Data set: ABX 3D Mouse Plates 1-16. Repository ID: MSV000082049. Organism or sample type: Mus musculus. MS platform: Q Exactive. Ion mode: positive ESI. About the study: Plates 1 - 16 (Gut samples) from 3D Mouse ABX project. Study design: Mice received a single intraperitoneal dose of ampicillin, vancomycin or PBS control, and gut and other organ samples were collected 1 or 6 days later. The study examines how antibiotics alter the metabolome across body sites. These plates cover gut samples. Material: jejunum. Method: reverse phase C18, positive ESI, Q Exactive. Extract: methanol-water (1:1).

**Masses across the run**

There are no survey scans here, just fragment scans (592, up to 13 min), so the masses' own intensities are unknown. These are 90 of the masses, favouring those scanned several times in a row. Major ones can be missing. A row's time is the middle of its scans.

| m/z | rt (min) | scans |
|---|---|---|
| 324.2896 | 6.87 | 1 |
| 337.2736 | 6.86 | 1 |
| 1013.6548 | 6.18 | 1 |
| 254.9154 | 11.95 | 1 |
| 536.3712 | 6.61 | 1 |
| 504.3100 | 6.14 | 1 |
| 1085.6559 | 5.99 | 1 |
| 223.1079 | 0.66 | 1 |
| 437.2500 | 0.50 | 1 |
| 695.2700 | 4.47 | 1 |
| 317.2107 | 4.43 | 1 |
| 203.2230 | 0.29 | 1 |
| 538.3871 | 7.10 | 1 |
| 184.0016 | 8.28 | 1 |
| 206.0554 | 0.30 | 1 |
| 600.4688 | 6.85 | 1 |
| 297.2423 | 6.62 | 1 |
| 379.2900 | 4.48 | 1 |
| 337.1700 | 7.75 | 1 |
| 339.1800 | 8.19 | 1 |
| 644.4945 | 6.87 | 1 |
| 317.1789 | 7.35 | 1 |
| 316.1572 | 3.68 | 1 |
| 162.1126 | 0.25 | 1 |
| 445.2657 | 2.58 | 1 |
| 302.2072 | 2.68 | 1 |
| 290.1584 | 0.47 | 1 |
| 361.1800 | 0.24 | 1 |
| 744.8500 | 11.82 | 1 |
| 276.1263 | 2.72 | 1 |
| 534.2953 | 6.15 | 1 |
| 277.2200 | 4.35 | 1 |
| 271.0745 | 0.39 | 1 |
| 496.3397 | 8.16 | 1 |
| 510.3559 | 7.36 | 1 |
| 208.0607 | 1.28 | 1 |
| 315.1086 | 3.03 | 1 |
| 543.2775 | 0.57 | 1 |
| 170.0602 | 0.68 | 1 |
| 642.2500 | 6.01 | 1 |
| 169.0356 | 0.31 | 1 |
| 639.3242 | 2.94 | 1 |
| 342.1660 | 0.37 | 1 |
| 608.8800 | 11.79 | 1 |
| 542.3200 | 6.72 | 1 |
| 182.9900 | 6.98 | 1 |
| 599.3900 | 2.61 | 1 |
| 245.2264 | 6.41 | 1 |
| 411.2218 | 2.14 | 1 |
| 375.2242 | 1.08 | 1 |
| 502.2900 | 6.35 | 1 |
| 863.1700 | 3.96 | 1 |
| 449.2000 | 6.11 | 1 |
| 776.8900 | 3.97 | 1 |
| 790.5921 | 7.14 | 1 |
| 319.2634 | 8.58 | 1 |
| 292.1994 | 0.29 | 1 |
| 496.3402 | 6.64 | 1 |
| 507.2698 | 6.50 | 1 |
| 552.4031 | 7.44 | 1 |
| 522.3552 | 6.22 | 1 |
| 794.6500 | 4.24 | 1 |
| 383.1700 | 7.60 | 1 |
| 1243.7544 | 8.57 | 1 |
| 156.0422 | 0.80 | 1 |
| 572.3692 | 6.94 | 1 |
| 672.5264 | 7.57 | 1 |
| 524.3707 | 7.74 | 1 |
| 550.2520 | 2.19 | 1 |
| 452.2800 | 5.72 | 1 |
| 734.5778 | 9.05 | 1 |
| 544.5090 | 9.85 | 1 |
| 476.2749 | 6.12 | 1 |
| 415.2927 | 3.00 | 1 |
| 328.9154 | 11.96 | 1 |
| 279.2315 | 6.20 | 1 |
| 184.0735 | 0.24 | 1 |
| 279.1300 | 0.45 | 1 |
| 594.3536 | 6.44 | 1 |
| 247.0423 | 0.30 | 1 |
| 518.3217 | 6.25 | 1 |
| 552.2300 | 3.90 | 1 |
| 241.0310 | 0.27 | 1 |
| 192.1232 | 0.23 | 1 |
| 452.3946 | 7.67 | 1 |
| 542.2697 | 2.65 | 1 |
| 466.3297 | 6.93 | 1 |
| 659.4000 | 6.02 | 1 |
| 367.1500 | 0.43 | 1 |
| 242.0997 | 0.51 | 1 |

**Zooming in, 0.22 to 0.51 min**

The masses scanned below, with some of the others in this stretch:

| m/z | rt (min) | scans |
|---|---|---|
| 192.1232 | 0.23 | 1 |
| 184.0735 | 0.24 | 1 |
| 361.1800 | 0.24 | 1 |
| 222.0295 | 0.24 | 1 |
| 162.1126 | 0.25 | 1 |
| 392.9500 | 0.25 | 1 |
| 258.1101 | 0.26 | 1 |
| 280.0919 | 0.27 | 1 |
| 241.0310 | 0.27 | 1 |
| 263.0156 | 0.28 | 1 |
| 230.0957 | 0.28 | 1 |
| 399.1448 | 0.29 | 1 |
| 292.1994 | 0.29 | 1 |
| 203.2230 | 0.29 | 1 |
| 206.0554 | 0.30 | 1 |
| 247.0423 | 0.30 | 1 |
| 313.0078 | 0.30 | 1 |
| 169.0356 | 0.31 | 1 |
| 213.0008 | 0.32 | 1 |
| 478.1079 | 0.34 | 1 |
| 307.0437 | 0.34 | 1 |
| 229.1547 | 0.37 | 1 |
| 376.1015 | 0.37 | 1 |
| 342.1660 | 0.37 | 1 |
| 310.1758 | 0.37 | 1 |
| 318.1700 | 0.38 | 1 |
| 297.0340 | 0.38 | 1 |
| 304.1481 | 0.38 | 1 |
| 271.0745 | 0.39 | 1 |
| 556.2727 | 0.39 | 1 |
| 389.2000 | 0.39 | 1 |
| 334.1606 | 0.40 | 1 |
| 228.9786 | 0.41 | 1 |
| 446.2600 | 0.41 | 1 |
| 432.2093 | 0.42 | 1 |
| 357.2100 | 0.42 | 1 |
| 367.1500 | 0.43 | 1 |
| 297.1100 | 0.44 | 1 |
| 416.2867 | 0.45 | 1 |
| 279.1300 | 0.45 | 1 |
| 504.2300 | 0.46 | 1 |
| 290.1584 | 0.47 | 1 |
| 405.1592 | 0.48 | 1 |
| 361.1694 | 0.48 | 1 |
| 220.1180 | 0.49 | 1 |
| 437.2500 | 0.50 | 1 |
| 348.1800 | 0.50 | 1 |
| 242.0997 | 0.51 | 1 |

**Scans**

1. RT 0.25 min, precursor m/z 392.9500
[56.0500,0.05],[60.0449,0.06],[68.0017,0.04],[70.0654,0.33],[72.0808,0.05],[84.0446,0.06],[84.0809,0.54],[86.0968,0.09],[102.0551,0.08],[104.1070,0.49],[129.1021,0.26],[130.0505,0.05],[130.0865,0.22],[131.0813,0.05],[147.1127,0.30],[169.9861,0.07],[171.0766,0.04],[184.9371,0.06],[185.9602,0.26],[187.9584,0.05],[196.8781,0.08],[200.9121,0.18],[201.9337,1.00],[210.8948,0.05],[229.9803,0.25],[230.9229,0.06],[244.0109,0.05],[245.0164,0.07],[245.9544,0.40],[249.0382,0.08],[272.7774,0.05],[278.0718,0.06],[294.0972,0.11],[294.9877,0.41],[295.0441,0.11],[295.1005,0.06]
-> Likely inorganic or metal-containing ion. Confidence 0.80.

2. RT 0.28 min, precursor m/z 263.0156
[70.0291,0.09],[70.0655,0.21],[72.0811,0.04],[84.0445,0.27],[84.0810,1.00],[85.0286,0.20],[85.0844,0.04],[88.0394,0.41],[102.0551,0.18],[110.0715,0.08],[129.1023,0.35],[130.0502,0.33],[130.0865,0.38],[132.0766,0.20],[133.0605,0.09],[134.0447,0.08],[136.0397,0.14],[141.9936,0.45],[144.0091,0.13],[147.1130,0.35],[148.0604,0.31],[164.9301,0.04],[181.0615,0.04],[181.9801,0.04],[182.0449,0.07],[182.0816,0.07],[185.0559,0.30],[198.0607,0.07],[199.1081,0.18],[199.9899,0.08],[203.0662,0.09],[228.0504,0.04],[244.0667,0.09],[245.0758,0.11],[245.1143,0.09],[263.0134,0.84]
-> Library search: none. Formula: undetermined. Low-mass fragments fit 85.0286 C4H5O2+.

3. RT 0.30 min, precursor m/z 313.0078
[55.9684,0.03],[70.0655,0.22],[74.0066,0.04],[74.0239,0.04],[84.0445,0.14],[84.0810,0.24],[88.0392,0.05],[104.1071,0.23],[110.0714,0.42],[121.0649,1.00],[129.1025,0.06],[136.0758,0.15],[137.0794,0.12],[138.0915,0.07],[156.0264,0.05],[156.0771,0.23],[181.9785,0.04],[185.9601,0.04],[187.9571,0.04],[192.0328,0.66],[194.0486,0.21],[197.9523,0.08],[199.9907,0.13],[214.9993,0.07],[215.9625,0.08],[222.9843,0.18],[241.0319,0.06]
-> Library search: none. Formula: undetermined. Low-mass fragments fit 110.0714 C5H8N3+, 104.1071 C5H14NO+, 84.0810 C5H10N+, 84.0445 C4H6NO+, 70.0655 C4H8N+. Possible markers: 110.0714 (histidine immonium), 104.1071 (choline), 84.0810 (lysine or pipecolate immonium).

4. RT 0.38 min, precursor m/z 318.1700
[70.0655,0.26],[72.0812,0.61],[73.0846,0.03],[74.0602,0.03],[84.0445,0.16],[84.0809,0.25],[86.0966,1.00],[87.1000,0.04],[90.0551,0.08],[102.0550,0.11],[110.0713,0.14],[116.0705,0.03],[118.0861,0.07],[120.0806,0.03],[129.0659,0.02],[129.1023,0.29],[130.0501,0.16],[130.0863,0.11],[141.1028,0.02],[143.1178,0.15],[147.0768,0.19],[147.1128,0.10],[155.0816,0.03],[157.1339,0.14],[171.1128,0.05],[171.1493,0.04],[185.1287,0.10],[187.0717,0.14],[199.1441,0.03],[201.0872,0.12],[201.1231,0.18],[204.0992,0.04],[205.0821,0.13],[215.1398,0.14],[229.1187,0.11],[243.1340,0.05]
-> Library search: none. Formula: undetermined. Low-mass fragments fit 129.1023 C6H13N2O+, 86.0966 C5H12N+, 84.0809 C5H10N+, 72.0812 C4H10N+, 70.0655 C4H8N+. Possible markers: 86.0966 (leucine or isoleucine immonium), 84.0809 (lysine or pipecolate immonium), 70.0655 (proline immonium).

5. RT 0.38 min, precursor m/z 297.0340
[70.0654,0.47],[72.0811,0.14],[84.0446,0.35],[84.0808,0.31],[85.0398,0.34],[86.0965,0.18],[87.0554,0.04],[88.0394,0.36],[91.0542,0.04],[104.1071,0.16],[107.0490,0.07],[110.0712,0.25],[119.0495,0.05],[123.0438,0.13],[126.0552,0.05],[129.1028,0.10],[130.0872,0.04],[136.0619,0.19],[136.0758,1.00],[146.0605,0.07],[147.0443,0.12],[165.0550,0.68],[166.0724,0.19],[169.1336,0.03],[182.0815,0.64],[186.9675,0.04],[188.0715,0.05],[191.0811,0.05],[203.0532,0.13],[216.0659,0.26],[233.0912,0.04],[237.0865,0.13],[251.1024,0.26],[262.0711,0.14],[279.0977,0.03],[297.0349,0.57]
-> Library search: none. Formula: undetermined. Low-mass fragments fit 88.0394 C3H6NO2+, 85.0398 C3H5N2O+, 84.0808 C5H10N+, 84.0446 C4H6NO+, 70.0654 C4H8N+. Possible markers: 84.0808 (lysine or pipecolate immonium), 84.0446 (glutamate or glutamine fragment), 70.0654 (proline immonium).

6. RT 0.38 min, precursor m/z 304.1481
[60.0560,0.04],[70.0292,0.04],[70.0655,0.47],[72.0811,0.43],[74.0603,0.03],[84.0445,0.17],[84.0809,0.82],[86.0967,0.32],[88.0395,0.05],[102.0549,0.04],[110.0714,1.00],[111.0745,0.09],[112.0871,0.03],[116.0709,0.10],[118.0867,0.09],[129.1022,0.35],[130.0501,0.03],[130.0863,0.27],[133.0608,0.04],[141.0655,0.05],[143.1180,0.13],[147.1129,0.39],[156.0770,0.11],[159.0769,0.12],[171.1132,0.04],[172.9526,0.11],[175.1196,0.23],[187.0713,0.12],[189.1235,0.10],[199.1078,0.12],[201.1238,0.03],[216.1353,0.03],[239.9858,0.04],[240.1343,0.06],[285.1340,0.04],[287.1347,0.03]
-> Tentative composition C15H19N4O3+. What was isolated is the M+1 isotope of that ion. Confidence 0.55.

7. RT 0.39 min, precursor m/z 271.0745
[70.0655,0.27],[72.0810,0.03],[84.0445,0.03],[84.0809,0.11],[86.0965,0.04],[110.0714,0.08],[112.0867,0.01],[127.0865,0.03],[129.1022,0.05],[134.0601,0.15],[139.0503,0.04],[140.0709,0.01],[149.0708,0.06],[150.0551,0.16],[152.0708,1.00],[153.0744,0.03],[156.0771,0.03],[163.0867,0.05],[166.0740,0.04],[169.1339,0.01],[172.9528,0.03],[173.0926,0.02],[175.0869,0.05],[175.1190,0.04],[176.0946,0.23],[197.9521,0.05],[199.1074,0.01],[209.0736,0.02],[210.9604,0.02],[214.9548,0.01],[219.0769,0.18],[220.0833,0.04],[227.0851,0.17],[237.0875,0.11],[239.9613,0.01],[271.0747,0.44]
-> Assigned ions: 227.0851 C10H15N2O2S+, 219.0769 C11H11N2O3+, 152.0708 C8H10NO2+, 70.0655 C4H8N+. Likely formula C11H14N2O4S ([M+H]+, ion C11H15N2O4S+). Confidence 0.76.
Structure candidates for C11H14N2O4S [M+H]+, most likely first: Cc1ncc(CO)c(C2NC(C(=O)O)CS2)c1O 23%; Cc1ncc(CO)c(C=NC(CS)C(=O)O)c1O (in silico) 4%; something else 73%

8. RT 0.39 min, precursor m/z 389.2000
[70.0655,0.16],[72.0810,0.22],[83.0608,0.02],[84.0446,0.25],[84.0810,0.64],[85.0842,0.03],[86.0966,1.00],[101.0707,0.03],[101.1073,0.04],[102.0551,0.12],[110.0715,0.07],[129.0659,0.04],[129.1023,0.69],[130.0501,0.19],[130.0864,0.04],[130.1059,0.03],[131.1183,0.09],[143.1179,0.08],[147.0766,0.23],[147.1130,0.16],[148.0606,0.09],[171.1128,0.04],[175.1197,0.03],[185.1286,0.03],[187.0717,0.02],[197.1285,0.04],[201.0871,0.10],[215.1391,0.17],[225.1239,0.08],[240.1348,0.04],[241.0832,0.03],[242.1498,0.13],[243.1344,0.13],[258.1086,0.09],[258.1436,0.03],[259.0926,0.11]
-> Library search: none. Formula: undetermined. Low-mass fragments fit 147.0766 C5H11N2O3+, 129.1023 C6H13N2O+, 86.0966 C5H12N+, 84.0810 C5H10N+, 84.0446 C4H6NO+. Possible markers: 86.0966 (leucine or isoleucine immonium), 84.0810 (lysine or pipecolate immonium), 84.0446 (glutamate or glutamine fragment).

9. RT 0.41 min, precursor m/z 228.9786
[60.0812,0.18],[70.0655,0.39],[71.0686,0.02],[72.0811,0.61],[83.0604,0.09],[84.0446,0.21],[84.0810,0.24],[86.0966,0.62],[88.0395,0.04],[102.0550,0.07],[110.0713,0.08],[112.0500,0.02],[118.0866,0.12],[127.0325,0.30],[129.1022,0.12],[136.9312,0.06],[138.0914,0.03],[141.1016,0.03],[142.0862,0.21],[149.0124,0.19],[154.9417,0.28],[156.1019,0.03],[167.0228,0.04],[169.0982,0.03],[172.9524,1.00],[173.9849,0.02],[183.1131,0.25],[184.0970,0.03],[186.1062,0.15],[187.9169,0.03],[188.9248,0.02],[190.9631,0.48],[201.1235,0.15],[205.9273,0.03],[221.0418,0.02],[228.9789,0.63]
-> Likely inorganic or metal-containing ion. This scan alone may not settle the call. Confidence 0.78.

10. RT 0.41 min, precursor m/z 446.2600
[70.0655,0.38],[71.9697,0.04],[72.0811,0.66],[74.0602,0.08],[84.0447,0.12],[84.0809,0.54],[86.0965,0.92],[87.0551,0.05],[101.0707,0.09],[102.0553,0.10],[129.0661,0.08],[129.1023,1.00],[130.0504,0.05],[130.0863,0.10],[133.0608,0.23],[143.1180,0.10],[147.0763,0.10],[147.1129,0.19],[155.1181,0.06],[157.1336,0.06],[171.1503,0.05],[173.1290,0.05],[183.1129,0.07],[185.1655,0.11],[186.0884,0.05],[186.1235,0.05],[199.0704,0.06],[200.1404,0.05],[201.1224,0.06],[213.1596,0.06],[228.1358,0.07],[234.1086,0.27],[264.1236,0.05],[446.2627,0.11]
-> Likely formula C19H35N5O7 ([M+H]+, ion C19H36N5O7+). Confidence 0.89.

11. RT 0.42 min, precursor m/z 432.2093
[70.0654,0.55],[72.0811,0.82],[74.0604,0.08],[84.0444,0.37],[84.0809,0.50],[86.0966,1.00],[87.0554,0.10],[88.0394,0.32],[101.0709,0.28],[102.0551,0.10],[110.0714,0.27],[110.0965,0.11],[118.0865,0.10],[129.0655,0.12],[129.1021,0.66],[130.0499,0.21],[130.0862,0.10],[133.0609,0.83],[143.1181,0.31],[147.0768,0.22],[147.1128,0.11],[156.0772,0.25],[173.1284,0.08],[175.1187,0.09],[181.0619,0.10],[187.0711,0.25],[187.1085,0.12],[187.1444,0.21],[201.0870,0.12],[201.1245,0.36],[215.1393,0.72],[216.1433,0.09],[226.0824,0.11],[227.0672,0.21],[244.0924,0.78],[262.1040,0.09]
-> Likely formula C17H29N5O8 ([M+H]+, ion C17H30N5O8+). Confidence 0.90.
Structure candidates for C17H29N5O8 [M+H]+, most likely first: CC(NC(=O)C(CCC(N)=O)NC(=O)C(N)CC(=O)O)C(=O)NC(C(=O)O)C(C)C (in silico) 15%; something else 85%

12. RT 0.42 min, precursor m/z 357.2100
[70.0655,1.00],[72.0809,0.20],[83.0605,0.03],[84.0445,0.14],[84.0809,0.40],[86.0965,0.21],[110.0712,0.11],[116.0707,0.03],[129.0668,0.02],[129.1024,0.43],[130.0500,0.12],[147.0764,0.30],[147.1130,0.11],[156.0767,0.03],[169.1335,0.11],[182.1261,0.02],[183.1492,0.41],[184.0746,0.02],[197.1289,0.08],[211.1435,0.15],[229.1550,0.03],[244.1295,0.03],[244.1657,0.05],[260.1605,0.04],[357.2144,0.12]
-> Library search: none. Formula: undetermined. Low-mass fragments fit 147.0764 C5H11N2O3+, 129.1024 C6H13N2O+, 86.0965 C5H12N+, 84.0809 C5H10N+, 70.0655 C4H8N+. Possible markers: 84.0809 (lysine or pipecolate immonium), 70.0655 (proline immonium).

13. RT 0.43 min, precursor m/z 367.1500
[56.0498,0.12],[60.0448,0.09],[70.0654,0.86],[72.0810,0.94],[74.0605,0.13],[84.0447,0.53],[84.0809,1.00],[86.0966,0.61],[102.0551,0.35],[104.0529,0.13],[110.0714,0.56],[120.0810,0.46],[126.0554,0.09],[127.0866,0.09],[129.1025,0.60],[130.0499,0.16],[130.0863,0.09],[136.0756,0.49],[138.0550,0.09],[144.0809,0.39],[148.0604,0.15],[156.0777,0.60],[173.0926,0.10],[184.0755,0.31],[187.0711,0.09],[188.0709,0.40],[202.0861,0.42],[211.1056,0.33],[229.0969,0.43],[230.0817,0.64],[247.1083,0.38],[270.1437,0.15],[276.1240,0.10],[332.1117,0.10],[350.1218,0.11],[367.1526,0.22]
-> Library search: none. Tentative formulas, best first: C17H23N2O7+, score 0.86. Assuming C17H23N2O7+: fragments: 230.0817 C13H12NO3+, 84.0809 C5H10N+, 72.0810 C4H10N+, 70.0654 C4H8N+.

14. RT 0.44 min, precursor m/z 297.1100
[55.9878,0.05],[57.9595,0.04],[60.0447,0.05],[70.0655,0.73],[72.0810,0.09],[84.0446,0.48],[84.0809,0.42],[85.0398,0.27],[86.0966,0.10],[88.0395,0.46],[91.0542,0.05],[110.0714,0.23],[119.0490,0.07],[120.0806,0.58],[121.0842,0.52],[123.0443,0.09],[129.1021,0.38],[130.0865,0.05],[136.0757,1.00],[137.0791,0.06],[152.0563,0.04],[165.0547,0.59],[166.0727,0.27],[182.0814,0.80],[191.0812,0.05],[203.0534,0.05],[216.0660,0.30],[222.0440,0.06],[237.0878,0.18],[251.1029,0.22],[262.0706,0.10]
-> Likely formula C13H16N2O6 ([M+H]+, ion C13H17N2O6+). Confidence 0.72.

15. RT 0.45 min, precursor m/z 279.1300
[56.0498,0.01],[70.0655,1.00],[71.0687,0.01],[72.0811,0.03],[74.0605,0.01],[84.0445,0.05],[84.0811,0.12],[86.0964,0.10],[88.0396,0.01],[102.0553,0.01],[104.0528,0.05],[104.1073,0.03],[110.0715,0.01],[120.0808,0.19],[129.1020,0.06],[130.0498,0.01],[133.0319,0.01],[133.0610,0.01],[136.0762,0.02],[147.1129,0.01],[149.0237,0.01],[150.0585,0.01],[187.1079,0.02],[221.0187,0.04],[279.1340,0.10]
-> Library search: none. Tentative formulas, best first: C9H19N4O6+, score 0.52. Top candidate: [M+H]+ of C9H18N4O6. Low-mass fragments fit 120.0808 C8H10N+, 86.0964 C5H12N+, 84.0811 C5H10N+, 84.0445 C4H6NO+, 70.0655 C4H8N+. Possible markers: 120.0808 (phenylalanine immonium), 70.0655 (proline immonium).

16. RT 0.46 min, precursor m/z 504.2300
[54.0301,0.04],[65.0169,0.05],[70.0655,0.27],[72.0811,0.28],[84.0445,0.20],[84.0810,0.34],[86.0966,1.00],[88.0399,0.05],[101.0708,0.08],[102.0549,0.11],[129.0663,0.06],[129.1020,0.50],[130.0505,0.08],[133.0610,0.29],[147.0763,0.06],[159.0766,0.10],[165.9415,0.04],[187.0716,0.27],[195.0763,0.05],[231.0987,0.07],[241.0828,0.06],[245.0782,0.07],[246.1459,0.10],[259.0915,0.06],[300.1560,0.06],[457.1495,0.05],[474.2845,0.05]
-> Tentative composition C20H34N5O10+. Confidence 0.75.

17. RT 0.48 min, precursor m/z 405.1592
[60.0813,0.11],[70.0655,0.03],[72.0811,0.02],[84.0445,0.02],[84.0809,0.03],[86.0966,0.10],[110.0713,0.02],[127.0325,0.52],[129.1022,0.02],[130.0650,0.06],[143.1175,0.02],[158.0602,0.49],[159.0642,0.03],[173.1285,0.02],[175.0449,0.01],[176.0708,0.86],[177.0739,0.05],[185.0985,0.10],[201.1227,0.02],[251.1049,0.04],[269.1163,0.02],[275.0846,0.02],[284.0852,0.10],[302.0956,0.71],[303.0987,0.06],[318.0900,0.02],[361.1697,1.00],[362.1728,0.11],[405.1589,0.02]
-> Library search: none. Tentative formulas, best first: C19H25N4O4S+, score 0.72. Top candidate: [M+H]+ of C19H24N4O4S. Neutral losses: CO2 to 361.1697. Low-mass fragments fit 130.0650 C9H8N+, 86.0966 C5H12N+, 60.0813 C3H10N+.

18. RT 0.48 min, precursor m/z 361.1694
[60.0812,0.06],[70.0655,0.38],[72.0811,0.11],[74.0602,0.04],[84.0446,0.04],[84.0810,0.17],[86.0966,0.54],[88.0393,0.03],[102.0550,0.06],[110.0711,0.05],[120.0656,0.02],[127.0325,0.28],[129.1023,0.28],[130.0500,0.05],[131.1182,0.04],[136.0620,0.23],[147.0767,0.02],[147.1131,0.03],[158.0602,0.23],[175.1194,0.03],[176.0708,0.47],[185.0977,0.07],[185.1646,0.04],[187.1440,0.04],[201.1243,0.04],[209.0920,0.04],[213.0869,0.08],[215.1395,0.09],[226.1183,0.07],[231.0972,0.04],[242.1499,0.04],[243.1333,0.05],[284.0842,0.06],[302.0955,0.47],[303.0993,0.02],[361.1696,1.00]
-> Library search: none. Formula: undetermined. Neutral losses: C3H9N to 302.0955. Low-mass fragments fit 136.0620 C5H6N5+, 129.1023 C6H13N2O+, 86.0966 C5H12N+, 84.0810 C5H10N+, 70.0655 C4H8N+. Possible markers: 136.0620 (protonated adenine), 86.0966 (leucine or isoleucine immonium), 84.0810 (lysine or pipecolate immonium).

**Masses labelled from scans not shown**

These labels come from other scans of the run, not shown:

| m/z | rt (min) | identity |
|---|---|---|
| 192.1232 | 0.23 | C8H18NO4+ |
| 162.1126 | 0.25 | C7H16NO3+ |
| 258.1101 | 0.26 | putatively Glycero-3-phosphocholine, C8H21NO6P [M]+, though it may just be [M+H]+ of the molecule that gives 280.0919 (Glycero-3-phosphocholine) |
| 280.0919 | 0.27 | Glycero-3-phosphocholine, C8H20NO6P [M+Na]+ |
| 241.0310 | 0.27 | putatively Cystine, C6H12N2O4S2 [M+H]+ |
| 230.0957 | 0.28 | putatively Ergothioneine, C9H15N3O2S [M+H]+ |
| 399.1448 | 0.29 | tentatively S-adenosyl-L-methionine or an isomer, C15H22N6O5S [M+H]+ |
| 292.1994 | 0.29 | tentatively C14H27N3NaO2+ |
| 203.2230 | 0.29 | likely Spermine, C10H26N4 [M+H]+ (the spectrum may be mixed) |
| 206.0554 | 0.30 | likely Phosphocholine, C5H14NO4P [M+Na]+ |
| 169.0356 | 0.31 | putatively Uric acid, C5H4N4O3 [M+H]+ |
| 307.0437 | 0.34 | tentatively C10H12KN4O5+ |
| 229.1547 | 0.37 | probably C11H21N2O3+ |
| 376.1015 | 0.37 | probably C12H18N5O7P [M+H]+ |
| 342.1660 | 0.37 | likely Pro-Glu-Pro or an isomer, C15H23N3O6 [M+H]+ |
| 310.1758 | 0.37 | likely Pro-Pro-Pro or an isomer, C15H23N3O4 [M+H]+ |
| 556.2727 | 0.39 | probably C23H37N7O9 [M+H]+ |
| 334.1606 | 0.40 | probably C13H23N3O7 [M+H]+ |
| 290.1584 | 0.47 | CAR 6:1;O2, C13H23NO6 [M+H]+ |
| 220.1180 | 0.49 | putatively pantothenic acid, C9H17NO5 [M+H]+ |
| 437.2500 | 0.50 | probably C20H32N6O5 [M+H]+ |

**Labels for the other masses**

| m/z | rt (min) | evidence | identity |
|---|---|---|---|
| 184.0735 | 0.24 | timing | probably [M+H]+ of the molecule that gives 206.0554 (likely Phosphocholine) |
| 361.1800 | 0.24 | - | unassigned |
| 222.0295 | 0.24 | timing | probably [M+K]+ of the molecule that gives 206.0554 (likely Phosphocholine) |
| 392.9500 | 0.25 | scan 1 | probably an inorganic or metal-containing ion |
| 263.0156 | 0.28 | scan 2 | unassigned |
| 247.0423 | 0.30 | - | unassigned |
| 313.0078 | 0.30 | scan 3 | unassigned |
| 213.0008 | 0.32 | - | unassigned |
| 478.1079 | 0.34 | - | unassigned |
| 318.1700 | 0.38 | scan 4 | unassigned |
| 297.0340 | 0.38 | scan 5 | unassigned |
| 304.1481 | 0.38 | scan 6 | perhaps an isotope peak of C15H19N4O3+ |
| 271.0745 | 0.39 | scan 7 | probably C11H14N2O4S [M+H]+ |
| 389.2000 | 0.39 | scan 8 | unassigned |
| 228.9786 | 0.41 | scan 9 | probably an inorganic or metal-containing ion |
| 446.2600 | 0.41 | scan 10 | probably C19H35N5O7 [M+H]+ |
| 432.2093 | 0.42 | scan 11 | probably C17H29N5O8 [M+H]+ |
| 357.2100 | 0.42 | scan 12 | unassigned |
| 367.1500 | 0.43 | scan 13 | unassigned |
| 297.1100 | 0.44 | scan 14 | probably C13H16N2O6 [M+H]+ |
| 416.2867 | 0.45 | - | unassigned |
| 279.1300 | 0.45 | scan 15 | unassigned |
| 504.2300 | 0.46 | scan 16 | tentatively C20H34N5O10+ |
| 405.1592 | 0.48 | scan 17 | unassigned |
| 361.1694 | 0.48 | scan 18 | unassigned |
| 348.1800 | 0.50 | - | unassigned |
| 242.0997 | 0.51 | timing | probably [M+Na]+ of the molecule that gives 220.1180 (putatively pantothenic acid) |

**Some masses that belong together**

- At 0.30 min, 3 masses probably come from one molecule, likely Phosphocholine (C5H14NO4P): 206.0554 [M+Na]+, 184.0735 [M+H]+ and 222.0295 [M+K]+.
- At 0.49 min, 2 masses probably come from one molecule, putatively pantothenic acid (C9H17NO5): 220.1180 [M+H]+ and 242.0997 [M+Na]+.